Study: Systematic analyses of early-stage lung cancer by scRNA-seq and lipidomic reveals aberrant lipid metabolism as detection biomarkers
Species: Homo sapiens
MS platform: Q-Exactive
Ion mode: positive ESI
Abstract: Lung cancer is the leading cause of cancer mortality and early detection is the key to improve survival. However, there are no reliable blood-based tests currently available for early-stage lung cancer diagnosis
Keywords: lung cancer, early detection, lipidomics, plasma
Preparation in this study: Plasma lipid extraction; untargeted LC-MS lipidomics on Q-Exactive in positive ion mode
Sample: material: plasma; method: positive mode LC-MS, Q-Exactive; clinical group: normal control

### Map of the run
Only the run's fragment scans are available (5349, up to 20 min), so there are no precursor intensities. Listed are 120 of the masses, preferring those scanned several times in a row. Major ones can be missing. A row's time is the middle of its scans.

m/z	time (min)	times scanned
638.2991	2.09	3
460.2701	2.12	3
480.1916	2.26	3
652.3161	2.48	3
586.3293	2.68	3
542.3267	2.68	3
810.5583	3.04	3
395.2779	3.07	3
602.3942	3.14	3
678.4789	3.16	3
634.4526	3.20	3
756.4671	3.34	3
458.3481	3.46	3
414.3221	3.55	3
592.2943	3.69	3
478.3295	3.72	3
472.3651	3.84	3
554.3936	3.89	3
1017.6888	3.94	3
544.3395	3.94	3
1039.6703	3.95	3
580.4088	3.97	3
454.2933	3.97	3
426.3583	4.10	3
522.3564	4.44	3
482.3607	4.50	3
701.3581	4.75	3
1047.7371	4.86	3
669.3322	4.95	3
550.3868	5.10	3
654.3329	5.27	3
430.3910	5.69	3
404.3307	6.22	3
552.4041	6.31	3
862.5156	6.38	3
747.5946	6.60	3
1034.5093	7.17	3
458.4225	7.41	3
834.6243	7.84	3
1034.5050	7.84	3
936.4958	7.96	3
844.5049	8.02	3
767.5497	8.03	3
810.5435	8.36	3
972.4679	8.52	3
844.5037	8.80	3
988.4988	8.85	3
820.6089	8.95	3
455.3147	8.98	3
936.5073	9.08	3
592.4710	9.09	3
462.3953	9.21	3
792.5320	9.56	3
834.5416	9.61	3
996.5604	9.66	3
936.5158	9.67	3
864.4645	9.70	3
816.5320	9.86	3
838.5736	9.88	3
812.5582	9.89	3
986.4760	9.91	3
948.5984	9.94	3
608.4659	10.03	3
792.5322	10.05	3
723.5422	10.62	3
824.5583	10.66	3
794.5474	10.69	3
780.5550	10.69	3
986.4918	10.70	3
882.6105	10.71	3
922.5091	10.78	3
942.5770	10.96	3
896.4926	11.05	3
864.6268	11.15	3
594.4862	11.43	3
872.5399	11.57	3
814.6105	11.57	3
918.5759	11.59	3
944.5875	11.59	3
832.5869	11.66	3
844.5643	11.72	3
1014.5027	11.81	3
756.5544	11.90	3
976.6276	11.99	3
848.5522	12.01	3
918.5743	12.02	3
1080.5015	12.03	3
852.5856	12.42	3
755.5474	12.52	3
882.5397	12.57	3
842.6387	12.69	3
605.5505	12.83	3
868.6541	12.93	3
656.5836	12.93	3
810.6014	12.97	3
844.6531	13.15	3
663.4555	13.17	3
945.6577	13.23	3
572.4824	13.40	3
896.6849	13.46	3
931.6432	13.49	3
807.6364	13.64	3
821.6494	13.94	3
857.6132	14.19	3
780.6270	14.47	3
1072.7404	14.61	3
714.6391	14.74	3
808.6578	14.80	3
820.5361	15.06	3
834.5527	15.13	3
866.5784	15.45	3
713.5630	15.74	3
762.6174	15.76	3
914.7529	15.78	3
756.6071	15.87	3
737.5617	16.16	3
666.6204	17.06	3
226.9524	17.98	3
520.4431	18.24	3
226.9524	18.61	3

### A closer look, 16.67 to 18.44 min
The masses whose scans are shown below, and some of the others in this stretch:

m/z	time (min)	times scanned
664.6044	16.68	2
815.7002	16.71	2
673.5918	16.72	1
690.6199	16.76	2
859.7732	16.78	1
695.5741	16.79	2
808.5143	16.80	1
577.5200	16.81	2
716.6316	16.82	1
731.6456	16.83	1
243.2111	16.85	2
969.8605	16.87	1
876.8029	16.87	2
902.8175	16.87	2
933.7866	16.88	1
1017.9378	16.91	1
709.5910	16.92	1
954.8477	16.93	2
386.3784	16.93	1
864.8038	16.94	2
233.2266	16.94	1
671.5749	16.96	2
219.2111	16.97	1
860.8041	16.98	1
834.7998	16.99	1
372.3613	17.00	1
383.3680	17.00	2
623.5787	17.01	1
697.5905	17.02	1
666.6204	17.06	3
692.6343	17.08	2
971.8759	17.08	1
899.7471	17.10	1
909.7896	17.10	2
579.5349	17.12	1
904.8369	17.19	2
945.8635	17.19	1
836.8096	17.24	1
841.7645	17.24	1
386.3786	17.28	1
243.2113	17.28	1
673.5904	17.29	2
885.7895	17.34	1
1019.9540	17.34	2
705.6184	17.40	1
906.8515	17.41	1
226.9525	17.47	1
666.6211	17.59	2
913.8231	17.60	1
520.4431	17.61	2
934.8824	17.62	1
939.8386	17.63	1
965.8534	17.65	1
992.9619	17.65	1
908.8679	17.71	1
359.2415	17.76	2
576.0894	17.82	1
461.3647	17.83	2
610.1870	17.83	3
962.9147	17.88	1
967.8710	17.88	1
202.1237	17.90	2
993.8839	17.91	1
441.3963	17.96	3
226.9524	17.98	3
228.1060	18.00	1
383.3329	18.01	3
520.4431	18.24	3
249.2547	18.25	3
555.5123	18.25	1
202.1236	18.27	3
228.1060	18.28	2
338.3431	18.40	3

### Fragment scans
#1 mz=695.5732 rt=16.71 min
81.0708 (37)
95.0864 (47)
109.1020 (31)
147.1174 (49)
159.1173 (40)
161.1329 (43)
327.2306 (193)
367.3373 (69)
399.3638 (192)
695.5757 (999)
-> A weak lead: CE 20:4, C47H76O2, [M+Na]+.
Assigned peaks: 695.5757: C47H76NaO2+ (precursor) | 327.2306: C20H32NaO2+ | 161.1329: C12H17+ | 159.1173: C12H15+ | 147.1174: C11H15+ | 109.1020: C8H13+ | 95.0864: C7H11+ | 81.0708: C6H9+

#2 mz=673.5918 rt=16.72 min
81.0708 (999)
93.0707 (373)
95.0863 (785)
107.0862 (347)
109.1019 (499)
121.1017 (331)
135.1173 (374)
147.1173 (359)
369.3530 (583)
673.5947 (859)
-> Comes out with scan 1, and together they fit one molecule, C47H76O2, as [M+Na]+ there and [M+H]+ here. Probably CE 20:4, C47H76O2, as [M+H]+.
Assigned peaks: 673.5947: C47H77O2+ (precursor) | 369.3530: C27H45+ | 147.1173: C11H15+ | 135.1173: C10H15+ | 121.1017: C9H13+ | 109.1019: C8H13+ | 107.0862: C8H11+ | 95.0863: C7H11+ | 93.0707: C7H9+ | 81.0708: C6H9+

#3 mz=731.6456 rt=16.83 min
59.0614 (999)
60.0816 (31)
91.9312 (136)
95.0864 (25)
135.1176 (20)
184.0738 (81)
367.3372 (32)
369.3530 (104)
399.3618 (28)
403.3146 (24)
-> Tentative composition C49H83N2O2+. Another ion of the same compound would help confirm this.
Assigned peaks: 59.0614: C2H7N2+

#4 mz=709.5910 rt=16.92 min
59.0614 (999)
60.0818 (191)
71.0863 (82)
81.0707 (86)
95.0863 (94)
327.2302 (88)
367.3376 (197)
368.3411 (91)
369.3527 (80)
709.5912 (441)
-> The ion is C48H78NaO2+. Another ion of the same compound would help confirm this. Much of the strong signal is not assigned to this ion.

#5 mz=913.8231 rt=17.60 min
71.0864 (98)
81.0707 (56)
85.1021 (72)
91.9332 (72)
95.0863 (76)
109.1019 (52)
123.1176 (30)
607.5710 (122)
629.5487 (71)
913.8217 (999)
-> Tentative composition C57H110NaO6+.
Assigned peaks: 913.8217: C57H110NaO6+ (precursor) | 629.5487: C39H74NaO4+ | 123.1176: C9H15+ | 109.1019: C8H13+ | 95.0863: C7H11+ | 85.1021: C6H13+ | 81.0707: C6H9+ | 71.0864: C5H11+

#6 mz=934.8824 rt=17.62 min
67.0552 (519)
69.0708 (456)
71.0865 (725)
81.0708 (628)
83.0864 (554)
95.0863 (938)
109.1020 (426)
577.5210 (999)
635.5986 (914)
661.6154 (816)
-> The ion is C59H116NO6+.
Assigned peaks: 661.6154: C43H81O4+ | 635.5986: C41H79O4+ | 577.5210: C37H69O4+ | 109.1020: C8H13+ | 95.0863: C7H11+ | 83.0864: C6H11+ | 81.0708: C6H9+ | 71.0865: C5H11+ | 69.0708: C5H9+ | 67.0552: C5H7+

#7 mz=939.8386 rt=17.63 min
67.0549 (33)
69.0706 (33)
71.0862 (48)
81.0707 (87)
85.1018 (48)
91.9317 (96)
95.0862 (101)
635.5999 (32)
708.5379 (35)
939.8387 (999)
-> Tentative composition C59H112NaO6+.
Assigned peaks: 939.8387: C59H112NaO6+ (precursor) | 95.0862: C7H11+ | 85.1018: C6H13+ | 81.0707: C6H9+ | 71.0862: C5H11+ | 69.0706: C5H9+ | 67.0549: C5H7+

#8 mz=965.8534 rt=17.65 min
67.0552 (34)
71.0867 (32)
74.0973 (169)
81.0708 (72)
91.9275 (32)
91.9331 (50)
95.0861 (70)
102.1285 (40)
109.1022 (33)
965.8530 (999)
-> The ion is C61H114NaO6+. Another ion of the same compound would help confirm this.

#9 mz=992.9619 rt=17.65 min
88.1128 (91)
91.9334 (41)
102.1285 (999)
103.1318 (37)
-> Low-mass fragments fit 102.1285 C6H16N+, 88.1128 C5H14N+. No confident formula. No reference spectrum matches.

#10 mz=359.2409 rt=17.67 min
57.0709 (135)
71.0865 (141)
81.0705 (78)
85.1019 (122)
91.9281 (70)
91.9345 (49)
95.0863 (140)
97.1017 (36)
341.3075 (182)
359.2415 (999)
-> Likely formula C17H36O6 ([M+Na]+, ion C17H36NaO6+). Likely class: Organooxygen compounds. Another ion of the same compound would help confirm this.
Assigned peaks: 359.2415: C17H36NaO6+ (precursor) | 97.1017: C7H13+ | 95.0863: C7H11+ | 85.1019: C6H13+ | 81.0705: C6H9+ | 71.0865: C5H11+ | 57.0709: C4H9+

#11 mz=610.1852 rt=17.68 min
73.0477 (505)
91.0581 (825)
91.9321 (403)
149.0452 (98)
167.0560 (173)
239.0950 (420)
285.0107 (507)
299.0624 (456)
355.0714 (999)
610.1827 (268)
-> Likely siloxane background ion.

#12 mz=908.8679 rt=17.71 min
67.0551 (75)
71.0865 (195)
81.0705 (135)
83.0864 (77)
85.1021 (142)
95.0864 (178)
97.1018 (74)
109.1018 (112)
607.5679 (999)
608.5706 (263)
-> The ion is C57H114NO6+.
Assigned peaks: 607.5679: C39H75O4+ | 109.1018: C8H13+ | 97.1018: C7H13+ | 95.0864: C7H11+ | 85.1021: C6H13+ | 83.0864: C6H11+ | 81.0705: C6H9+ | 71.0865: C5H11+ | 67.0551: C5H7+

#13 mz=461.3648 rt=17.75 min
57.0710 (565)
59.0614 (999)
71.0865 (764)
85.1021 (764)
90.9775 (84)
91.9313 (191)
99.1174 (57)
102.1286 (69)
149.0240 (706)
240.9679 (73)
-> The ion is C29H49O4+. Likely class: Benzene and substituted derivatives.
Assigned peaks: 149.0240: C8H5O3+ | 99.1174: C7H15+ | 85.1021: C6H13+ | 71.0865: C5H11+ | 57.0710: C4H9+

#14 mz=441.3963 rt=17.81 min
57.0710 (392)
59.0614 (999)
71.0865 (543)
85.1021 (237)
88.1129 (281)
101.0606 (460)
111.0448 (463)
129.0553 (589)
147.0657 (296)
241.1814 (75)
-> Likely formula C27H52O4 ([M+H]+, ion C27H53O4+).
Chance of each structure for C27H52O4 [M+H]+: 14% CCCCCCCCCCCCCOC(=O)CCCCC(=O)OCCCCCCCC (in silico) | 86% none of these
Assigned peaks: 241.1814: C14H25O3+ | 147.0657: C6H11O4+ | 129.0553: C6H9O3+ | 111.0448: C6H7O2+ | 101.0606: C5H9O2+ | 85.1021: C6H13+ | 71.0865: C5H11+ | 57.0710: C4H9+

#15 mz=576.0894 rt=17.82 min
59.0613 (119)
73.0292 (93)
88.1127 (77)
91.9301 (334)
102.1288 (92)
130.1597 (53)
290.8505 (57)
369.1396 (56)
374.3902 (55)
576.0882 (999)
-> Low-mass fragments fit 130.1597 C8H20N+, 102.1288 C6H16N+, 88.1127 C5H14N+, 73.0292 C3H5O2+, 59.0613 C2H7N2+. No confident formula. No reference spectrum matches.

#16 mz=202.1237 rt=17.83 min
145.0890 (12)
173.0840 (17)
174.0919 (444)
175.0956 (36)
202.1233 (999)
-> Tentatively 6-ethoxy-2,4-dimethylquinoline, CCOc1ccc2nc(C)cc(C)c2c1 (C13H15NO, [M+H]+).
Chance of each structure for C13H15NO [M+H]+: 67% 6-ethoxy-2,4-dimethylquinoline, CCOc1ccc2nc(C)cc(C)c2c1 | 33% none of these
Assigned peaks: 202.1233: C13H16NO+ (precursor) | 174.0919: C11H12NO+

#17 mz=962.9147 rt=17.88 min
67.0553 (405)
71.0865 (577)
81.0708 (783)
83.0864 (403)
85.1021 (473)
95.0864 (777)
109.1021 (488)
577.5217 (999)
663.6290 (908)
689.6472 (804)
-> The ion is C61H120NO6+.
Assigned peaks: 689.6472: C45H85O4+ | 663.6290: C43H83O4+ | 577.5217: C37H69O4+ | 109.1021: C8H13+ | 95.0864: C7H11+ | 85.1021: C6H13+ | 83.0864: C6H11+ | 81.0708: C6H9+ | 71.0865: C5H11+ | 67.0553: C5H7+

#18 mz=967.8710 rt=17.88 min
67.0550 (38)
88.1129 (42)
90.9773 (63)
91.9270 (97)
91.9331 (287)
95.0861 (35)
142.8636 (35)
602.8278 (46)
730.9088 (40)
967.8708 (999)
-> Tentative composition C58H115N2O8+. A better scan would help confirm this.

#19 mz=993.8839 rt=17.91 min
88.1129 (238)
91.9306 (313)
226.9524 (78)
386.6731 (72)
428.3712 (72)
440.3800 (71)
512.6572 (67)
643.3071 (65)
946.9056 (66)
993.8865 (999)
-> The ion is C63H118NaO6+. Another ion of the same compound would help confirm this.

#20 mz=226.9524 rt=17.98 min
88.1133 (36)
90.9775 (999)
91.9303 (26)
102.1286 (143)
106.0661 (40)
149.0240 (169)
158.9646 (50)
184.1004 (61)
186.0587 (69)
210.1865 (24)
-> Likely salt cluster ion.

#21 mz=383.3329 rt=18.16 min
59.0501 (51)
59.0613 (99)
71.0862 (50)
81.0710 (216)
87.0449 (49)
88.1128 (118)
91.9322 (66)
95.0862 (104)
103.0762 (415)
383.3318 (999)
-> Low-mass fragments fit 95.0862 C7H11+, 88.1128 C5H14N+, 87.0449 C4H7O2+, 81.0710 C6H9+, 71.0862 C5H11+, 59.0613 C2H7N2+, 59.0501 C3H7O+. No confident formula. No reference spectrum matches.

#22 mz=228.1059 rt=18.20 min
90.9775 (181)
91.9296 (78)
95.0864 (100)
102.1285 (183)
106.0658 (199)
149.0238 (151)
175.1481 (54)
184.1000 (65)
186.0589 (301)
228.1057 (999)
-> Tentative composition C11H18NO2S+. The call may need more than this one scan.
Assigned peaks: 228.1057: C11H18NO2S+ (precursor) | 186.0589: C8H12NO2S+ | 106.0658: C7H8N+ | 95.0864: C7H11+

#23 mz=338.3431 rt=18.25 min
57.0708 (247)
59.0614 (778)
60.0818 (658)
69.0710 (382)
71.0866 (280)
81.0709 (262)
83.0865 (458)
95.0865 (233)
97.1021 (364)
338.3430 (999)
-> Likely formula C22H43NO ([M+H]+, ion C22H44NO+).
Assigned peaks: 338.3430: C22H44NO+ (precursor) | 97.1021: C7H13+ | 95.0865: C7H11+ | 83.0865: C6H11+ | 81.0709: C6H9+ | 71.0866: C5H11+ | 69.0710: C5H9+ | 60.0818: C3H10N+ | 57.0708: C4H9+

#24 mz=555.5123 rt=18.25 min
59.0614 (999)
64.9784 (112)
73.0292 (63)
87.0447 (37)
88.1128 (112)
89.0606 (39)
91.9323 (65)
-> Candidate ion formulas, none certain: C33H67N2O4+ 0.59. If right, neutral C33H66N2O4, [M+H]+. Assuming C33H67N2O4+: fragments: 88.1128 C5H14N+, 73.0292 C3H5O2+, 59.0614 C2H7N2+. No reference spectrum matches.

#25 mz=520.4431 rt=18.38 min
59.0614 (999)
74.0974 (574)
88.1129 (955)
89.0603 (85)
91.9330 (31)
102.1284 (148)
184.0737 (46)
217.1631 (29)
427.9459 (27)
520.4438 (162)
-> Low-mass fragments fit 102.1284 C6H16N+, 89.0603 C4H9O2+, 88.1129 C5H14N+, 74.0974 C4H12N+, 59.0614 C2H7N2+. No confident formula. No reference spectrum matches.

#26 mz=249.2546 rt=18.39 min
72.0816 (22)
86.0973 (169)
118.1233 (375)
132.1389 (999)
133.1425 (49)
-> Low-mass fragments fit 132.1389 C7H18NO+, 118.1233 C6H16NO+. No confident formula. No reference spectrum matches.

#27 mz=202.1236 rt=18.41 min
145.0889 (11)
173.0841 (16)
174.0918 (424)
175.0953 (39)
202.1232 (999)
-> Tentatively 6-ethoxy-2,4-dimethylquinoline, CCOc1ccc2nc(C)cc(C)c2c1 (C13H15NO, [M+H]+).
Chance of each structure for C13H15NO [M+H]+: 67% 6-ethoxy-2,4-dimethylquinoline, CCOc1ccc2nc(C)cc(C)c2c1 | 33% none of these
Assigned peaks: 202.1232: C13H16NO+ (precursor) | 174.0918: C11H12NO+

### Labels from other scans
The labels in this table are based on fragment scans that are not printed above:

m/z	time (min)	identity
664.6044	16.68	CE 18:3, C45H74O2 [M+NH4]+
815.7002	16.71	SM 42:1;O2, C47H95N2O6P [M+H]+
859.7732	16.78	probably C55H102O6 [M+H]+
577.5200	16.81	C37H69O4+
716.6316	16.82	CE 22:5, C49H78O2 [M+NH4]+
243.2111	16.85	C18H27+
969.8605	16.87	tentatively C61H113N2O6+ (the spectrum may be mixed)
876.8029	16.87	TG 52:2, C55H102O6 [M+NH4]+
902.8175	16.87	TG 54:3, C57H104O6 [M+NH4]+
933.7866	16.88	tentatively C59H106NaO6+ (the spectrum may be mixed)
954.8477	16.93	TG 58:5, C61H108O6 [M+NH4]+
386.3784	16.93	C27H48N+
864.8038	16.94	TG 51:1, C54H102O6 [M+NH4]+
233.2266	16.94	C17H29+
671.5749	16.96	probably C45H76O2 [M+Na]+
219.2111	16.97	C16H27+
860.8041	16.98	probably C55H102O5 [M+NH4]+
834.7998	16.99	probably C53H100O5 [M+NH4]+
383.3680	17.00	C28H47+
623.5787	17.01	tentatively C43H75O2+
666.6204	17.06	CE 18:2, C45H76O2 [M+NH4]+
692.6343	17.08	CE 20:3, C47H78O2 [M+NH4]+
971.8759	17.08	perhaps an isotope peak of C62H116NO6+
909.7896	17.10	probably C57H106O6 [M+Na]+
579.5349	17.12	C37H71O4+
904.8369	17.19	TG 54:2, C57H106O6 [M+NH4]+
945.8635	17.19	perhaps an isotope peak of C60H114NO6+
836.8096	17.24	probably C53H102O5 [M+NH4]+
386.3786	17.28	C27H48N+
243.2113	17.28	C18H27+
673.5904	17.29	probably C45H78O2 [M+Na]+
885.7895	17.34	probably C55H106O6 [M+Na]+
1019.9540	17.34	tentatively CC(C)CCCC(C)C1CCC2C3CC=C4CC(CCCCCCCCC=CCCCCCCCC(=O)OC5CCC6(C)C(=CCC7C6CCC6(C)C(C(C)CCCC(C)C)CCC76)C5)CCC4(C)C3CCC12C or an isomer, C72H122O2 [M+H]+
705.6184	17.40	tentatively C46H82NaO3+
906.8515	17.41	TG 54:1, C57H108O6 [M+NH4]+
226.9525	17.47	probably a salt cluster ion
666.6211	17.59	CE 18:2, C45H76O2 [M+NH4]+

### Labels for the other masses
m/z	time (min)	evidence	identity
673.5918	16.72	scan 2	likely CE 20:4, C47H76O2 [M+H]+
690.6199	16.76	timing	probably [M+NH4]+ of the molecule that gives 673.5918 (likely CE 20:4)
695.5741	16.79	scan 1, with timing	probably [M+Na]+ of the molecule that gives 673.5918 (likely CE 20:4)
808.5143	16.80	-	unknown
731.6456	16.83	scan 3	tentatively C49H83N2O2+
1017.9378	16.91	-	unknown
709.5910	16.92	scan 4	probably C48H78NaO2+ (the spectrum may be mixed)
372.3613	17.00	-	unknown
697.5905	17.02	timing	probably [M+Na]+ of the molecule that gives 692.6343 (CE 20:3)
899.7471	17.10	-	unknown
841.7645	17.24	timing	probably [M+Na]+ of the molecule that gives 836.8096 (C53H102O5)
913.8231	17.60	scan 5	tentatively C57H110NaO6+
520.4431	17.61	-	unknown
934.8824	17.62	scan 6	C59H116NO6+
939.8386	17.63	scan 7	tentatively C59H112NaO6+
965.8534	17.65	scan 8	probably C61H114NaO6+
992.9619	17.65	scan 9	unknown
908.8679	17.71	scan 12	C57H114NO6+
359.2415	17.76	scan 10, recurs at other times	probably C17H36O6 [M+Na]+ (perhaps background, or a peak's tail)
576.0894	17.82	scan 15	unknown
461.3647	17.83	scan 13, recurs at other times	C29H49O4+ (perhaps background, or a peak's tail)
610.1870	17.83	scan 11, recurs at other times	probably a siloxane background ion (perhaps background, or a peak's tail)
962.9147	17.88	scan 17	C61H120NO6+
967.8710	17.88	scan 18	tentatively C58H115N2O8+
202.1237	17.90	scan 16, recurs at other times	tentatively 6-ethoxy-2,4-dimethylquinoline, C13H15NO [M+H]+ (perhaps background, or a peak's tail)
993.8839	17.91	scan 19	probably C63H118NaO6+
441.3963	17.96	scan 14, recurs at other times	probably C27H52O4 [M+H]+ (perhaps background, or a peak's tail)
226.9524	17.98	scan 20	probably a salt cluster ion
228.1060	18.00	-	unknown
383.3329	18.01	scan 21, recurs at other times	unknown (perhaps background, or a peak's tail)
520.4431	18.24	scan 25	unknown
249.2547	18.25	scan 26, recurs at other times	unknown (perhaps background, or a peak's tail)
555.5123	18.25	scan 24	unknown
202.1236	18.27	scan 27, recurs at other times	tentatively 6-ethoxy-2,4-dimethylquinoline, C13H15NO [M+H]+ (perhaps background, or a peak's tail)
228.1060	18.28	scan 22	tentatively C11H18NO2S+
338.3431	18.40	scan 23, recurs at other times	probably C22H43NO [M+H]+ (perhaps background, or a peak's tail)

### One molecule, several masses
- At 16.72 min, 3 masses probably come from one molecule, likely CE 20:4 (C47H76O2): 673.5918 [M+H]+, 695.5741 [M+Na]+ and 690.6199 [M+NH4]+.
- At 17.08 min, 2 masses probably come from one molecule, CE 20:3 (C47H78O2): 692.6343 [M+NH4]+ and 697.5905 [M+Na]+.
- At 17.24 min, 2 masses probably come from one molecule, C53H102O5: 836.8096 [M+NH4]+ and 841.7645 [M+Na]+.